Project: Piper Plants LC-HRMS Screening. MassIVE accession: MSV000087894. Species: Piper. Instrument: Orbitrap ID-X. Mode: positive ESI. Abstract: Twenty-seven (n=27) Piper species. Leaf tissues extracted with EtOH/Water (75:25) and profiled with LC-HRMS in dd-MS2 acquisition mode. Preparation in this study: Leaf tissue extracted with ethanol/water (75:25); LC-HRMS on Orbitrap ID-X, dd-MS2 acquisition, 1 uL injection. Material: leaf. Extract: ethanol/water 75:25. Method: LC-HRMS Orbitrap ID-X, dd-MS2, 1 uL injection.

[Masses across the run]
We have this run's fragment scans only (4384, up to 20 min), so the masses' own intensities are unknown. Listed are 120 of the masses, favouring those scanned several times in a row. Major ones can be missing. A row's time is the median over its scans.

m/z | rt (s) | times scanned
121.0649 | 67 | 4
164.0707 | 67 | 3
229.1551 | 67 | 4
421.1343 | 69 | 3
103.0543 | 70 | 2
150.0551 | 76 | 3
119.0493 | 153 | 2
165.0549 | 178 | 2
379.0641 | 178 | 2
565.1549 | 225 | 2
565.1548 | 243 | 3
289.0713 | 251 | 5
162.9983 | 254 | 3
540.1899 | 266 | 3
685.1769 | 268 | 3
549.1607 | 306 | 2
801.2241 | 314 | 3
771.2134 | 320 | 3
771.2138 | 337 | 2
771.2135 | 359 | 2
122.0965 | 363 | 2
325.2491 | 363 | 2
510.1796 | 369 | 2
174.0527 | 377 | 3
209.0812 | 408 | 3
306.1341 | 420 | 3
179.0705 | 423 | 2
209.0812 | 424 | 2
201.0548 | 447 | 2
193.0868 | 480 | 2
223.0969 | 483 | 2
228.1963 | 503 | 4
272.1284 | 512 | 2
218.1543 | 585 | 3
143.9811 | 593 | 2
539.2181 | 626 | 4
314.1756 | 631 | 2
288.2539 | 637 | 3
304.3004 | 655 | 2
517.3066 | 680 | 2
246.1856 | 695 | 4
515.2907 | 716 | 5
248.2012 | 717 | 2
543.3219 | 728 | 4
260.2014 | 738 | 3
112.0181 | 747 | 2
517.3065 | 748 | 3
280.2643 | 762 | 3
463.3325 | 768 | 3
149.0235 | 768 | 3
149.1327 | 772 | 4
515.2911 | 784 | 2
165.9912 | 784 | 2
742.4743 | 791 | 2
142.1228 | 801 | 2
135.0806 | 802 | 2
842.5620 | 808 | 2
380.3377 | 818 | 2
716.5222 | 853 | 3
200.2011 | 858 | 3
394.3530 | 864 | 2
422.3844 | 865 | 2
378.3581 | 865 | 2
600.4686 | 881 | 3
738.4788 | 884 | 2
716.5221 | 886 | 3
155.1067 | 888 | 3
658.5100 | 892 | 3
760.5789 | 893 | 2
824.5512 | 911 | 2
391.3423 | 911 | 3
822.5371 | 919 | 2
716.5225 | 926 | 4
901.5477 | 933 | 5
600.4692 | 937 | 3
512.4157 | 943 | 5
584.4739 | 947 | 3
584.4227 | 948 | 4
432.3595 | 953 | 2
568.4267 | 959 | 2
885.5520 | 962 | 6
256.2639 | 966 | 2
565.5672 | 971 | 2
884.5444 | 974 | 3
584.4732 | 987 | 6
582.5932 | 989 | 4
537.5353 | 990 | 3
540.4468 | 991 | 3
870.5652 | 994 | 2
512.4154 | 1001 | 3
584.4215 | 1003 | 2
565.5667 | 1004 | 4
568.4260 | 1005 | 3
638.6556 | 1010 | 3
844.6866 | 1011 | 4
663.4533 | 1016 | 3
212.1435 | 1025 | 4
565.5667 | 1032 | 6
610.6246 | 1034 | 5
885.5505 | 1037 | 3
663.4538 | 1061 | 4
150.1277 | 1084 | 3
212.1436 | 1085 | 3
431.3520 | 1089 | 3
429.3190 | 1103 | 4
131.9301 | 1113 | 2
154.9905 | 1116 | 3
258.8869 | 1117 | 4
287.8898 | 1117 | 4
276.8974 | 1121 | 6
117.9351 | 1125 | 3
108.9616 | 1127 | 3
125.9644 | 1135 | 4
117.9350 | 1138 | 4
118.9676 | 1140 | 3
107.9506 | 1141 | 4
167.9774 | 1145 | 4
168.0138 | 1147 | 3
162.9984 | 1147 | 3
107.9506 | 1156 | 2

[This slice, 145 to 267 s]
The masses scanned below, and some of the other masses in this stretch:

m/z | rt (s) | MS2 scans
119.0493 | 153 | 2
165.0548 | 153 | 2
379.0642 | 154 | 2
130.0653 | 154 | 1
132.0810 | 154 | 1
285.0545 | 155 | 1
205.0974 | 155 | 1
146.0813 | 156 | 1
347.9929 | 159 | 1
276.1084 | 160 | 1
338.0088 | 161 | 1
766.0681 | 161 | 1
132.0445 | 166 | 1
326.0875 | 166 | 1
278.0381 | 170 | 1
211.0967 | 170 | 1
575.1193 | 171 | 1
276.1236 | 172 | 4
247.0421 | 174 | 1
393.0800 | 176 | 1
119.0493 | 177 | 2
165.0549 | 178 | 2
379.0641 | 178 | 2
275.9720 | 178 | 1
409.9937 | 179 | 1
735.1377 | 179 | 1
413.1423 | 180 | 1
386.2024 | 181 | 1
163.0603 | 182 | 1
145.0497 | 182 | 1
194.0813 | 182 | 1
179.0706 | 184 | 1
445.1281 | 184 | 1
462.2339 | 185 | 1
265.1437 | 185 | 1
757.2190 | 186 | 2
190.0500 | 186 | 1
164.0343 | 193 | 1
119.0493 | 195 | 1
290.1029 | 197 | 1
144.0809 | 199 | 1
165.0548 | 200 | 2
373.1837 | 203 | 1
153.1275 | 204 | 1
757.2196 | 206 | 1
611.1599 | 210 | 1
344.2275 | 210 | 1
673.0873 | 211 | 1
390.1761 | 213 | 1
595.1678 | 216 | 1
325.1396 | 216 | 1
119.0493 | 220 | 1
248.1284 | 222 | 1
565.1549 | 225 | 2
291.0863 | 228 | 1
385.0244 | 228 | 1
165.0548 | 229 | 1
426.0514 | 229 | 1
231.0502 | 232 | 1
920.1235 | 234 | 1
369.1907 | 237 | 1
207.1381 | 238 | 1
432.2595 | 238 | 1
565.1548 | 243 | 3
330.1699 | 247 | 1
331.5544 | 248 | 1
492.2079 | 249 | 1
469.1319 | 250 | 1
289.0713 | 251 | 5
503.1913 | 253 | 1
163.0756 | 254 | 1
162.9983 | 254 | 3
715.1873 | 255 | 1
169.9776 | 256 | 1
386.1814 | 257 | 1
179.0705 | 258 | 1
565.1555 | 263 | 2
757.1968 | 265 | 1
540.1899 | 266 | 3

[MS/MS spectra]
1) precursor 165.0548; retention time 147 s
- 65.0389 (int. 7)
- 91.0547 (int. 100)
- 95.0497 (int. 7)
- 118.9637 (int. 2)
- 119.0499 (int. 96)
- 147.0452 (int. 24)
Ion formula C9H9O3+; adduct and structure open. Class: Cinnamic acids and derivatives. May be an in-source fragment.
Peak assignments: 65.0389 C5H5+; 91.0547 C7H7+ loss of C2H2O3; 95.0497 C6H7O+ loss of C3H2O2; 119.0499 C8H7O+ loss of CH2O2

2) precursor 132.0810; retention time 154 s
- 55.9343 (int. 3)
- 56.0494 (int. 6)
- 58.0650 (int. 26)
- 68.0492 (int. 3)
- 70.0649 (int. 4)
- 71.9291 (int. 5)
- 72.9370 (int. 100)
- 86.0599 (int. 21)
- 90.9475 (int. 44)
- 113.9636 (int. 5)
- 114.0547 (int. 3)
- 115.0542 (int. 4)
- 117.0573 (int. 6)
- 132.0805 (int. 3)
Ion formula C9H10N+; adduct and structure open. May be an in-source fragment. Some main peaks are unassigned, so the spectrum may be mixed.

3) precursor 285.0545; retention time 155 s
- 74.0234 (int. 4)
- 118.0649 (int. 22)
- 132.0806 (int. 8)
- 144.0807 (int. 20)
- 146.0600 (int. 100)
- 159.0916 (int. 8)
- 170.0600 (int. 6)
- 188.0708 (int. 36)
Likely 3-(1H-indol-3-yl)-2-(sulfoamino)propanoic acid, O=C(O)C(Cc1c[nH]c2ccccc12)NS(=O)(=O)O (C11H12N2O5S, [M+H]+).
Chance of each structure for C11H12N2O5S [M+H]+: 3-(1H-indol-3-yl)-2-(sulfoamino)propanoic acid, O=C(O)C(Cc1c[nH]c2ccccc12)NS(=O)(=O)O: 73%; other: 27%
Peak assignments: 118.0649 C8H8N+ (piece *c1c[nH]c2ccccc12); 132.0806 C9H10N+ (piece *Cc1c[nH]c2ccccc12); 144.0807 C10H10N+; 146.0600 C9H8NO+; 159.0916 C10H11N2+ tryptophan immonium; 188.0708 C11H10NO2+ (piece *C(Cc1c[nH]c2ccccc12)C(=O)O)

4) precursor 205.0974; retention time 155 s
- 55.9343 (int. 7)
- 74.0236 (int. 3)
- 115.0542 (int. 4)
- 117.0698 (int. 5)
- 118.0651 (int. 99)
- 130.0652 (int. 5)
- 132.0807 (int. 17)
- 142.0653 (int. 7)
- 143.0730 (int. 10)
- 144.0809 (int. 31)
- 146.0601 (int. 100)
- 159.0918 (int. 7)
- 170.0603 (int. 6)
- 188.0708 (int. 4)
Tryptophan, C11H12N2O2, [M+H]+, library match (level 2). SMILES NC(Cc1c[nH]c2ccccc12)C(=O)O.
Peak assignments: 74.0236 C2H4NO2+; 115.0542 C9H7+ loss of C2H6N2O2; 117.0698 C9H9+ loss of C2H4N2O2; 118.0651 C8H8N+ (piece *c1c[nH]c2ccccc12); 130.0652 C9H8N+ indolylmethyl (quinolinium); 132.0807 C9H10N+ (piece *Cc1c[nH]c2ccccc12); 142.0653 C10H8N+ loss of CH5NO2; 144.0809 C10H10N+ loss of CH3NO2; 146.0601 C9H8NO+ loss of C2H5NO; 159.0918 C10H11N2+ tryptophan immonium; 170.0603 C11H8NO+ loss of H2O + NH3; 188.0708 C11H10NO2+ loss of NH3

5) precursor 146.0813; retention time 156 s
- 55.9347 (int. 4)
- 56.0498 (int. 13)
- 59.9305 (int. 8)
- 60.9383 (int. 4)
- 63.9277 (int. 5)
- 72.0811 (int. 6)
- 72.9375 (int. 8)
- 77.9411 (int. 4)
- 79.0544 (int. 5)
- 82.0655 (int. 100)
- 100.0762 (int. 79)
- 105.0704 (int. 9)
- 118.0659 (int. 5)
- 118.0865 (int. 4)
Ion C6H12NO3+, likely [M+H]+ of C6H11NO3; structure open. Class: Carboxylic acids and derivatives.
Chance of each structure for C6H11NO3 [M+H]+: CN1CC(O)CC1C(=O)O: 36%; O=C(O)C1CCC(O)CN1: 7%; (4-hydroxy-1-methylpyrrolidin-2-yl) formate, CN1CC(O)CC1OC=O: 4%; other: 53%
Peak assignments: 56.0498 C3H6N+ loss of C3H6O3; 72.0811 C4H10N+ loss of C2H2O3; 82.0655 C5H8N+ loss of CH2O2 + H2O; 100.0762 C5H10NO+ loss of CH2O2; 118.0865 C5H12NO2+ loss of CO

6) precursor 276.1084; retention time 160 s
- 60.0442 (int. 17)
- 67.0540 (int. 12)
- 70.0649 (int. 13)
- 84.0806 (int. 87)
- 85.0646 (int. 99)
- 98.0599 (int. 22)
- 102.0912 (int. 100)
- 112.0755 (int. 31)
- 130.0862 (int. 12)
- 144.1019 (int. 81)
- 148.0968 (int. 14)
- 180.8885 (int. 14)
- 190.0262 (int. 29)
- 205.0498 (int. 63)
Ion C11H18NO7+, likely [M+H]+ of C11H17NO7; structure open.
Peak assignments: 60.0442 C2H6NO+; 67.0540 C5H7+; 70.0649 C4H8N+; 84.0806 C5H10N+; 85.0646 C5H9O+; 98.0599 C5H8NO+; 102.0912 C5H12NO+; 112.0755 C6H10NO+; 130.0862 C6H12NO2+; 144.1019 C7H14NO2+; 148.0968 C6H14NO3+; 190.0262 C10H6O4+•; 205.0498 C11H9O4+

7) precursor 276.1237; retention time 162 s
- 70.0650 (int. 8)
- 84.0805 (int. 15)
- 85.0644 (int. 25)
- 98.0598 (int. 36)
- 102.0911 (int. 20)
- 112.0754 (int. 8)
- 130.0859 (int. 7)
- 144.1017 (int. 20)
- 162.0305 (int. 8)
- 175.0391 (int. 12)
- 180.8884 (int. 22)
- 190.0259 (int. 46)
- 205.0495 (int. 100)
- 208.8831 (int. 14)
Ion C15H18NO4+, likely [M+H]+ of C15H17NO4; structure open.
Chance of each structure for C15H17NO4 [M+H]+: COc1cc2c(cc1C=CC(=O)N1CCCC1)OCO2: 22%; COc1cc(C=CC(=O)N2CCCC2)cc2c1OCO2: 5%; other: 73%
Peak assignments: 70.0650 C4H8N+; 84.0805 C5H10N+; 85.0644 C5H9O+; 98.0598 C5H8NO+; 102.0911 C5H12NO+; 112.0754 C6H10NO+; 130.0859 C6H12NO2+; 144.1017 C7H14NO2+; 175.0391 C10H7O3+; 190.0259 C10H6O4+•; 205.0495 C11H9O4+ loss of C4H9N

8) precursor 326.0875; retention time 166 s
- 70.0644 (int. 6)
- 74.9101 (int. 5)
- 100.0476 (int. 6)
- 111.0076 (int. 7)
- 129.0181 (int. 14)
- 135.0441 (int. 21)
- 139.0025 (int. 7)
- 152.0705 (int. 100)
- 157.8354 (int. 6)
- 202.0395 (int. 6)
Ion formula C14H16NO8+; adduct and structure open.
Peak assignments: 70.0644 C4H8N+; 111.0076 C5H3O3+; 129.0181 C5H5O4+; 135.0441 C8H7O2+; 152.0705 C8H10NO2+

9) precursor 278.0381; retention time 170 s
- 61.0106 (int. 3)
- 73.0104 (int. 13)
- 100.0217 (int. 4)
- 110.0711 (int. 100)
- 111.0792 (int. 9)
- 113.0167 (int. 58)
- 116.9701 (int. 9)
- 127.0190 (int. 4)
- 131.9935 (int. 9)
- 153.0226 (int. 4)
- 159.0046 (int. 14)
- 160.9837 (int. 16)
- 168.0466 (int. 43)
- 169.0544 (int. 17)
Fragments with one fitting formula: 110.0711 C5H8N3+. Possible markers: 110.0711 (histidine immonium). Ranked ion formulas (unconfirmed): C7H12N5O3S2+ 0.25.

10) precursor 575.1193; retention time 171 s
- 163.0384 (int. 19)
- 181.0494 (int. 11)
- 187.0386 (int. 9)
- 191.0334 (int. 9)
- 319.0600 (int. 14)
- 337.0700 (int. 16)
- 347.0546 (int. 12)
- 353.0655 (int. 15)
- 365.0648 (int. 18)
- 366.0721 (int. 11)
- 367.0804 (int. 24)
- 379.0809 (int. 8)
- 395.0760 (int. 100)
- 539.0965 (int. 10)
Ion C30H23O12+, likely [M+H]+ of C30H22O12; structure open.
Peak assignments: 163.0384 C9H7O3+; 181.0494 C9H9O4+; 187.0386 C11H7O3+; 191.0334 C10H7O4+; 319.0600 C19H11O5+; 337.0700 C19H13O6+; 347.0546 C20H11O6+; 353.0655 C19H13O7+; 365.0648 C20H13O7+; 366.0721 C20H14O7+•; 367.0804 C20H15O7+; 379.0809 C21H15O7+; 395.0760 C21H15O8+; 539.0965 C30H19O10+ loss of 2 H2O

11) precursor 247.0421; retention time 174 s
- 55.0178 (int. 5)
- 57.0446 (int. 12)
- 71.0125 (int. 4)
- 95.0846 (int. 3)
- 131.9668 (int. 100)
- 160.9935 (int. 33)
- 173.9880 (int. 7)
Likely Thiamethoxam desnitro, CN1COCN(Cc2cnc(Cl)s2)C1=N or a close isomer (C8H11ClN4OS, [M+H]+).
Chance of each structure for C8H11ClN4OS [M+H]+: Thiamethoxam desnitro, CN1COCN(Cc2cnc(Cl)s2)C1=N: 47%; CN1COCN(Cc2csc(Cl)n2)C1=N (in silico): 3%; other: 50%
Peak assignments: 55.0178 C3H3O+; 57.0446 C2H5N2+; 131.9668 C4H3ClNS+; 160.9935 C5H6ClN2S+ loss of C3H6N2O; 173.9880 C5H5ClN3S+ loss of C3H7NO

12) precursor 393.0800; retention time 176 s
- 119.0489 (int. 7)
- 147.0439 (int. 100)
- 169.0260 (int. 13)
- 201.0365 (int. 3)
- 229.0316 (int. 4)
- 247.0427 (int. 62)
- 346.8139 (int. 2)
Ion C16H18NaO10+, likely [M+Na]+ of C16H18O10; structure open.
Peak assignments: 119.0489 C8H7O+; 147.0439 C9H7O2+; 169.0260 C9H6NaO2+; 247.0427 C7H12NaO8+

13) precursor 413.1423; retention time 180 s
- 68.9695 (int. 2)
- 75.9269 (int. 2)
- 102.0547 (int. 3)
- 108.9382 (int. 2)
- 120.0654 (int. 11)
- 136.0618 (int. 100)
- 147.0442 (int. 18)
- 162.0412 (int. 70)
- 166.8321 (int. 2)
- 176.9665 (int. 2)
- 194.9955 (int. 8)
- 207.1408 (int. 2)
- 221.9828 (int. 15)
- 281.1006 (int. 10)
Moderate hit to N6-Threonylcarbamoyladenosine, CC(O)C(NC(=O)Nc1ncnc2c1ncn2C1OC(CO)C(O)C1O)C(=O)O; C15H20N6O8 as [M+H]+. The formula is firmer than the structure.
Peak assignments: 102.0547 C4H8NO2+; 120.0654 C4H10NO3+; 136.0618 C5H6N5+; 162.0412 C6H4N5O+

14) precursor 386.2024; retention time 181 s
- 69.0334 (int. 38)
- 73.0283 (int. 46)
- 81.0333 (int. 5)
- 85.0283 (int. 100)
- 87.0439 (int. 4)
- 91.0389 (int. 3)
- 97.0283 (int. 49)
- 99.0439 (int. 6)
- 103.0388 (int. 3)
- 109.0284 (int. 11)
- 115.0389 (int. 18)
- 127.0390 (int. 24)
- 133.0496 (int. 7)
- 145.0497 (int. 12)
Ion C15H32NO10+, likely [M+NH4]+ of C15H28O10; structure open.
Peak assignments: 69.0334 C4H5O+; 73.0283 C3H5O2+; 81.0333 C5H5O+; 85.0283 C4H5O2+; 87.0439 C4H7O2+; 97.0283 C5H5O2+; 99.0439 C5H7O2+; 109.0284 C6H5O2+; 115.0389 C5H7O3+; 127.0390 C6H7O3+; 133.0496 C5H9O4+; 145.0497 C6H9O4+

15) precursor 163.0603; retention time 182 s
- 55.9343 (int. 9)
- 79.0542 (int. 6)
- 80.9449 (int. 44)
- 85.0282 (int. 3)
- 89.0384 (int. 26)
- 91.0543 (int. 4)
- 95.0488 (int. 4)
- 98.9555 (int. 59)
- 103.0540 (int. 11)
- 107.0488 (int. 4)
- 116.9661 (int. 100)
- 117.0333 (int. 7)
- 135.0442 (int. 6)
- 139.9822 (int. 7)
Ion formula C6H11O5+; adduct and structure open. Some main peaks are unassigned, so the spectrum may be mixed.

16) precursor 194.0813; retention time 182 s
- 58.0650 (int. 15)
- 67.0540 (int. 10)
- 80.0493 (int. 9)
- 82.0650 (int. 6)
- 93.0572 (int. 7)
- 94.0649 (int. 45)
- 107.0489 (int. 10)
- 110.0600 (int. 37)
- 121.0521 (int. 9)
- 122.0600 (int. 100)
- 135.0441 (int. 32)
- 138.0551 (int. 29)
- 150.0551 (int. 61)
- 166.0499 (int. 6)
Ion formula C10H12NO3+; adduct and structure open.
Peak assignments: 58.0650 C3H8N+; 67.0540 C5H7+; 80.0493 C5H6N+; 82.0650 C5H8N+; 94.0649 C6H8N+; 107.0489 C7H7O+ loss of C3H5NO2; 110.0600 C6H8NO+ loss of C4H4O2; 122.0600 C7H8NO+ loss of C3H4O2; 135.0441 C8H7O2+ loss of C2H5NO; 138.0551 C7H8NO2+ loss of C3H4O; 150.0551 C8H8NO2+ loss of C2H4O; 166.0499 C8H8NO3+ loss of C2H4

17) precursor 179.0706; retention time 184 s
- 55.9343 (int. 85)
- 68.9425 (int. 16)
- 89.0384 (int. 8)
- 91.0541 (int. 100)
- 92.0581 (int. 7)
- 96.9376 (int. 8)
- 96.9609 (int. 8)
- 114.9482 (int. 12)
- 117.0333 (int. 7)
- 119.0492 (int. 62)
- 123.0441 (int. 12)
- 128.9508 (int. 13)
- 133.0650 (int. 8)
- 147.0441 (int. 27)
Ion formula C10H11O3+; adduct and structure open.
Chance of each structure for C10H10O3 [M+H]+: Coniferyl aldehyde, COc1cc(C=CC=O)ccc1O: 6%; CC=CC1=CC(=O)C(OC)=CC1=O (in silico): 5%; other: 89%
Peak assignments: 89.0384 C7H5+ loss of C3H6O3; 91.0541 C7H7+ loss of C3H4O3; 117.0333 C8H5O+ loss of C2H6O2; 119.0492 C8H7O+ loss of C2H4O2; 123.0441 C7H7O2+ loss of C3H4O; 133.0650 C9H9O+ loss of CH2O2; 147.0441 C9H7O2+ loss of CH4O

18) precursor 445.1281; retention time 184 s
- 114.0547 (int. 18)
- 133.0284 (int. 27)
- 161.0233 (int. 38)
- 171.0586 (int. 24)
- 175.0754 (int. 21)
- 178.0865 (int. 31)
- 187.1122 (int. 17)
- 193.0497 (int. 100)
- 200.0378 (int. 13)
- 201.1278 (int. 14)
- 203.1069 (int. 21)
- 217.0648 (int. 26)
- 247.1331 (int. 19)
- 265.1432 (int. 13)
Ranked ion formulas (unconfirmed): C18H25N2O9S+ 0.73. Top candidate: [M+H]+ of C18H24N2O9S. If C18H25N2O9S+: fragments: 265.1432 C15H21O4+, 247.1331 C15H19O3+, 203.1069 C13H15O2+, 201.1278 C14H17O+, 200.0378 C8H10NO3S+, 193.0497 C10H9O4+, 187.1122 C13H15O+, 178.0865 C10H12NO2+, 175.0754 C11H11O2+, 171.0586 C7H11N2OS+, 161.0233 C9H5O3+, 133.0284 C8H5O2+, 114.0547 C5H8NO2+.

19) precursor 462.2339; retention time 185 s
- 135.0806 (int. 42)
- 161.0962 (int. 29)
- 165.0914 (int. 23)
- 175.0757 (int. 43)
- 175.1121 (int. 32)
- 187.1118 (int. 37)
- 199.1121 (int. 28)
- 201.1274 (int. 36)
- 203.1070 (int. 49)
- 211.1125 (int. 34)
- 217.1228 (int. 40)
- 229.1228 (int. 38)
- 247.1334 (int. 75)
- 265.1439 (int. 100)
Ion C21H36NO10+, likely [M+NH4]+ of C21H32O10; structure open.
Chance of each structure for C21H32O10 [M+NH4]+: dihydrophaseic acid 4-O-glucoside, CC(C=CC1(O)C2(C)COC1(C)CC(OC1OC(CO)C(O)C(O)C1O)C2)=CC(=O)O: 27%; CC1C2(OC3OC(CO)C(O)C(O)C3O)CC34CC(=O)OC3(CC(O)C4C)C1(C)CO2: 5%; other: 68%
Peak assignments: 135.0806 C9H11O+; 161.0962 C11H13O+; 165.0914 C10H13O2+; 175.0757 C11H11O2+; 175.1121 C12H15O+; 187.1118 C13H15O+; 199.1121 C14H15O+; 201.1274 C14H17O+; 203.1070 C13H15O2+; 211.1125 C15H15O+; 217.1228 C14H17O2+; 229.1228 C15H17O2+; 247.1334 C15H19O3+; 265.1439 C15H21O4+

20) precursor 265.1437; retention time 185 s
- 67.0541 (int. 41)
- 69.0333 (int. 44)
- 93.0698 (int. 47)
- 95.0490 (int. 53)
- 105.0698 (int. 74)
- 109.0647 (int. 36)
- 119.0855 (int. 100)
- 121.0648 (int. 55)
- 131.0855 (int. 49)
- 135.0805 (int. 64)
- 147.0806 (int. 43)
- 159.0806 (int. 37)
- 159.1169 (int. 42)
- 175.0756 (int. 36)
Ion formula C15H21O4+; adduct and structure open.
Peak assignments: 67.0541 C5H7+; 69.0333 C4H5O+; 93.0698 C7H9+; 95.0490 C6H7O+; 105.0698 C8H9+; 109.0647 C7H9O+; 119.0855 C9H11+; 121.0648 C8H9O+; 131.0855 C10H11+; 135.0805 C9H11O+; 147.0806 C10H11O+; 159.0806 C11H11O+; 159.1169 C12H15+; 175.0756 C11H11O2+ loss of C4H10O2

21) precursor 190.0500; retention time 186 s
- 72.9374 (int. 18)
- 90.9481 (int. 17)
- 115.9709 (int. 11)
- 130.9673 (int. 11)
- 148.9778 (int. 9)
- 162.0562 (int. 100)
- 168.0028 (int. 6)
Ion formula probably C10H8NO3+.

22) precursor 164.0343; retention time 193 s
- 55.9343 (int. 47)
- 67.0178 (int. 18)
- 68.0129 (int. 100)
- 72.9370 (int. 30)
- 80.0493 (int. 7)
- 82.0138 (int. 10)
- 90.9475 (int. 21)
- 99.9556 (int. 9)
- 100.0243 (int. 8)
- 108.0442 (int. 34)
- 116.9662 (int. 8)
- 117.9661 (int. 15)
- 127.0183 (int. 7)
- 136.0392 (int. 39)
Ion formula C8H6NO3+; adduct and structure open.
Peak assignments: 67.0178 C4H3O+ loss of C4H3NO2; 68.0129 C3H2NO+ loss of C5H4O2; 80.0493 C5H6N+ loss of C3O3; 108.0442 C6H6NO+ loss of C2O2; 136.0392 C7H6NO2+ loss of CO

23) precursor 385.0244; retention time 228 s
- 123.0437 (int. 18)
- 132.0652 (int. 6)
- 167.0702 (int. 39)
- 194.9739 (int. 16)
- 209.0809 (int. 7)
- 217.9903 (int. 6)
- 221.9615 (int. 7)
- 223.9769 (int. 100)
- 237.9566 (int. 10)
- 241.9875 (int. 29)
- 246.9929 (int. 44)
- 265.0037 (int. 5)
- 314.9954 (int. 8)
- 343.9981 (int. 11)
Fragments with one fitting formula: 132.0652 C5H10NO3+, 123.0437 C7H7O2+. Ranked ion formulas (unconfirmed): C10H10N4NaO11+ 0.10.

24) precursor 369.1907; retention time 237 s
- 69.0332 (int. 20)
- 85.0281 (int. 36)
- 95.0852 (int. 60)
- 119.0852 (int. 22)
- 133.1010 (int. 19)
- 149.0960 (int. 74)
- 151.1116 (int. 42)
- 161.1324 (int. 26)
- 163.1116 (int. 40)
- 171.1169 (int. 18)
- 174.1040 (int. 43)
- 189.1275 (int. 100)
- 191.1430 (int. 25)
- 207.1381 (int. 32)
Ion C19H29O7+, likely [M+H]+ of C19H28O7; structure open.
Peak assignments: 69.0332 C4H5O+; 85.0281 C4H5O2+; 95.0852 C7H11+; 119.0852 C9H11+; 133.1010 C10H13+; 149.0960 C10H13O+; 151.1116 C10H15O+; 161.1324 C12H17+; 163.1116 C11H15O+; 171.1169 C13H15+; 174.1040 C12H14O+•; 189.1275 C13H17O+; 191.1430 C13H19O+; 207.1381 C13H19O2+

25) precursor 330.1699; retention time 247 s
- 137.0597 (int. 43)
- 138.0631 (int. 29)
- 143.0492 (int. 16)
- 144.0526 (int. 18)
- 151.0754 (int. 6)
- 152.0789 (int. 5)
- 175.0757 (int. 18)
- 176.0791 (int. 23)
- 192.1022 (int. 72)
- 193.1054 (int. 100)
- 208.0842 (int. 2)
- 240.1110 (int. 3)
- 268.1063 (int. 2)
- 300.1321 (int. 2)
Tentatively Reticuline, COc1ccc(CC2c3cc(O)c(OC)cc3CCN2C)cc1O (C19H23NO4, [M+H]+). Some main peaks are unassigned, so the spectrum may be mixed.

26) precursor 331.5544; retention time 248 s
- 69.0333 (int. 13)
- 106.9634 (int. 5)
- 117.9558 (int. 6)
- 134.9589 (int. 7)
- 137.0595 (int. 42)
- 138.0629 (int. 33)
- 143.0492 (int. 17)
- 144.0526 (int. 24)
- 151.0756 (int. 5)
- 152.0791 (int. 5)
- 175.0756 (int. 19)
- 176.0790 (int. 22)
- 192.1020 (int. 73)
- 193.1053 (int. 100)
Fragments with one fitting formula: 69.0333 C4H5O+.

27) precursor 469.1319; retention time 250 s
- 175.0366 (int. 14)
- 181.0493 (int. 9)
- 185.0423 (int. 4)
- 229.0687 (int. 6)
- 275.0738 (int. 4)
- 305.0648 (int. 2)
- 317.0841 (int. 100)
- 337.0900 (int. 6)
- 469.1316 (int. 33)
Likely Gaultherin, COC(=O)c1ccccc1OC1OC(COC2OCC(O)C(O)C2O)C(O)C(O)C1O or a close isomer (C19H26O12, [M+Na]+).
Chance of each structure for C19H26O12 [M+Na]+: Gaultherin, COC(=O)c1ccccc1OC1OC(COC2OCC(O)C(O)C2O)C(O)C(O)C1O: 39%; other: 61%
Peak assignments: 175.0366 C8H8NaO3+; 181.0493 C9H9O4+; 229.0687 C8H14NaO6+; 317.0841 C11H18NaO9+; 337.0900 C14H18NaO8+; 469.1316 precursor

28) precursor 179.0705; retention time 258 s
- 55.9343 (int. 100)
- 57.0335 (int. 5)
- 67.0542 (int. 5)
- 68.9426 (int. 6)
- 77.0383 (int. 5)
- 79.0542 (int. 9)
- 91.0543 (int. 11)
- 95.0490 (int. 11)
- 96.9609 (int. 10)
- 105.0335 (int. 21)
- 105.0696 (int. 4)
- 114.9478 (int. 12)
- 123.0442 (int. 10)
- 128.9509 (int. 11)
Ion C10H11O3+, likely [M+H]+ of C10H10O3; structure open. Some main peaks are unassigned, so the spectrum may be mixed.

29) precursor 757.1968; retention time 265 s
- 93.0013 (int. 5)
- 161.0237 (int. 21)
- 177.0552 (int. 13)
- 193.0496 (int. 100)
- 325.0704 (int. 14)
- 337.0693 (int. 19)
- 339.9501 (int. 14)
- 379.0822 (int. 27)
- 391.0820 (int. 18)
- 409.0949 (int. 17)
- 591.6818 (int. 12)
Ion C36H37O18+, likely [M+H]+ of C36H36O18; structure open. Class: Flavonoids.
Peak assignments: 161.0237 C9H5O3+; 177.0552 C10H9O3+; 193.0496 C10H9O4+; 325.0704 C18H13O6+; 337.0693 C19H13O6+; 379.0822 C21H15O7+; 391.0820 C22H15O7+

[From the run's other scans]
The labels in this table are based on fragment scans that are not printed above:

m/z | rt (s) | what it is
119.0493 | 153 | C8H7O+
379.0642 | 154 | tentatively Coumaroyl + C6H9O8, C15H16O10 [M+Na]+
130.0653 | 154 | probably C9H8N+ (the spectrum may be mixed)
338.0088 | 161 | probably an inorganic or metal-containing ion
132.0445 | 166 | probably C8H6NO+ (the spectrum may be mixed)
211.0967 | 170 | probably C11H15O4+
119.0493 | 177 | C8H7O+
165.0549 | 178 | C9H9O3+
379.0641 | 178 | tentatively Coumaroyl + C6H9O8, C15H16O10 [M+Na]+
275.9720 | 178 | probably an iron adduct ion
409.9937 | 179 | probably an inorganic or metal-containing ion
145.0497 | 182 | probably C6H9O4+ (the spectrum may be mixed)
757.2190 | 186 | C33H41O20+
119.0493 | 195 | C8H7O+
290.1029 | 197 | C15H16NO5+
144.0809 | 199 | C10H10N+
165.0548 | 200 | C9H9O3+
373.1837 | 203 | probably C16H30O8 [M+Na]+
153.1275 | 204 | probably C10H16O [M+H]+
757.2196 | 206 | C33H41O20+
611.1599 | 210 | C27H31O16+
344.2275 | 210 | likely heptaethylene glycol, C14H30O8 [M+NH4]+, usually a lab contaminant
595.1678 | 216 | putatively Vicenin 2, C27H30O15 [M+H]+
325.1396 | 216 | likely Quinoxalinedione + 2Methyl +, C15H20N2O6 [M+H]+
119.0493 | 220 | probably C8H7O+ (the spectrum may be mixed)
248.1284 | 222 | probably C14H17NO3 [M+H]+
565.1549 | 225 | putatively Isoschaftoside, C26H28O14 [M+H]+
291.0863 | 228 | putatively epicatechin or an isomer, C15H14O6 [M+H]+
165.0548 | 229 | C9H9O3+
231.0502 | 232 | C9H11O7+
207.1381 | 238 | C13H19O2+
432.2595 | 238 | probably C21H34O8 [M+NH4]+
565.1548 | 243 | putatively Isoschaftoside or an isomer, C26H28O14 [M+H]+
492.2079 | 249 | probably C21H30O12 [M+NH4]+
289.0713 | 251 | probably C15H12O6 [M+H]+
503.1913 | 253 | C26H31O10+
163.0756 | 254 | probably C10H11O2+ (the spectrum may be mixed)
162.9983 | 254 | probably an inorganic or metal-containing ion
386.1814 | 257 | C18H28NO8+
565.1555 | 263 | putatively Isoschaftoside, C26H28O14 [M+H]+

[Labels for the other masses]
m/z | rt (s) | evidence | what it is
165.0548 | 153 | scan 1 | C9H9O3+
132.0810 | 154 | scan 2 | probably C9H10N+ (the spectrum may be mixed)
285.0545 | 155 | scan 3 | likely 3-(1H-indol-3-yl)-2-(sulfoamino)propanoic acid, C11H12N2O5S [M+H]+
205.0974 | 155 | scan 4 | putatively Tryptophan, C11H12N2O2 [M+H]+
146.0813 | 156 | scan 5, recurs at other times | probably C6H11NO3 [M+H]+ (perhaps background, or a peak's tail)
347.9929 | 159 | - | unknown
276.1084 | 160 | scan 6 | probably C11H17NO7 [M+H]+
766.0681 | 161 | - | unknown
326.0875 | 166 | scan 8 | C14H16NO8+
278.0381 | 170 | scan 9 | unknown
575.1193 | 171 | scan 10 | probably C30H22O12 [M+H]+
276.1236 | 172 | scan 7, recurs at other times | probably C15H17NO4 [M+H]+ (perhaps background, or a peak's tail)
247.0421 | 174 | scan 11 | likely Thiamethoxam desnitro or an isomer, C8H11ClN4OS [M+H]+
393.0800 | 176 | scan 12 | probably C16H18O10 [M+Na]+
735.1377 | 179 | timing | probably [2M+Na]+ of the molecule that gives 379.0641 (tentatively Coumaroyl + C6H9O8)
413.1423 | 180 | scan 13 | tentatively N6-Threonylcarbamoyladenosine or an isomer, C15H20N6O8 [M+H]+
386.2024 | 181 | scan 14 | probably C15H28O10 [M+NH4]+
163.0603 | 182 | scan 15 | probably C6H11O5+ (the spectrum may be mixed)
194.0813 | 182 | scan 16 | C10H12NO3+
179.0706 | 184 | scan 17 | C10H11O3+
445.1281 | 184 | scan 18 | unknown
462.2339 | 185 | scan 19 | probably C21H32O10 [M+NH4]+
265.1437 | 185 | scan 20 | C15H21O4+
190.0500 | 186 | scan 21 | tentatively C10H8NO3+
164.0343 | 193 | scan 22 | C8H6NO3+
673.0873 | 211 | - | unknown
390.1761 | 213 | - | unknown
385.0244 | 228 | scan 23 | unknown
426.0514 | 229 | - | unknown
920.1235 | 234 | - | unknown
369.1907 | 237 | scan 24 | probably C19H28O7 [M+H]+
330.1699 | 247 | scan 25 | tentatively Reticuline, C19H23NO4 [M+H]+ (the spectrum may be mixed)
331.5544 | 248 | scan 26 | unknown
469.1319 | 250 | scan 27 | likely Gaultherin or an isomer, C19H26O12 [M+Na]+
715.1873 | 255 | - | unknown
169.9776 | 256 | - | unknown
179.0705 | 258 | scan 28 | probably C10H10O3 [M+H]+ (the spectrum may be mixed)
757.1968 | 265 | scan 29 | probably C36H36O18 [M+H]+
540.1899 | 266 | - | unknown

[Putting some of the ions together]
- At 178 s, 2 masses probably come from one molecule, tentatively Coumaroyl + C6H9O8 (C15H16O10): 379.0641 [M+Na]+ and 735.1377 [2M+Na]+.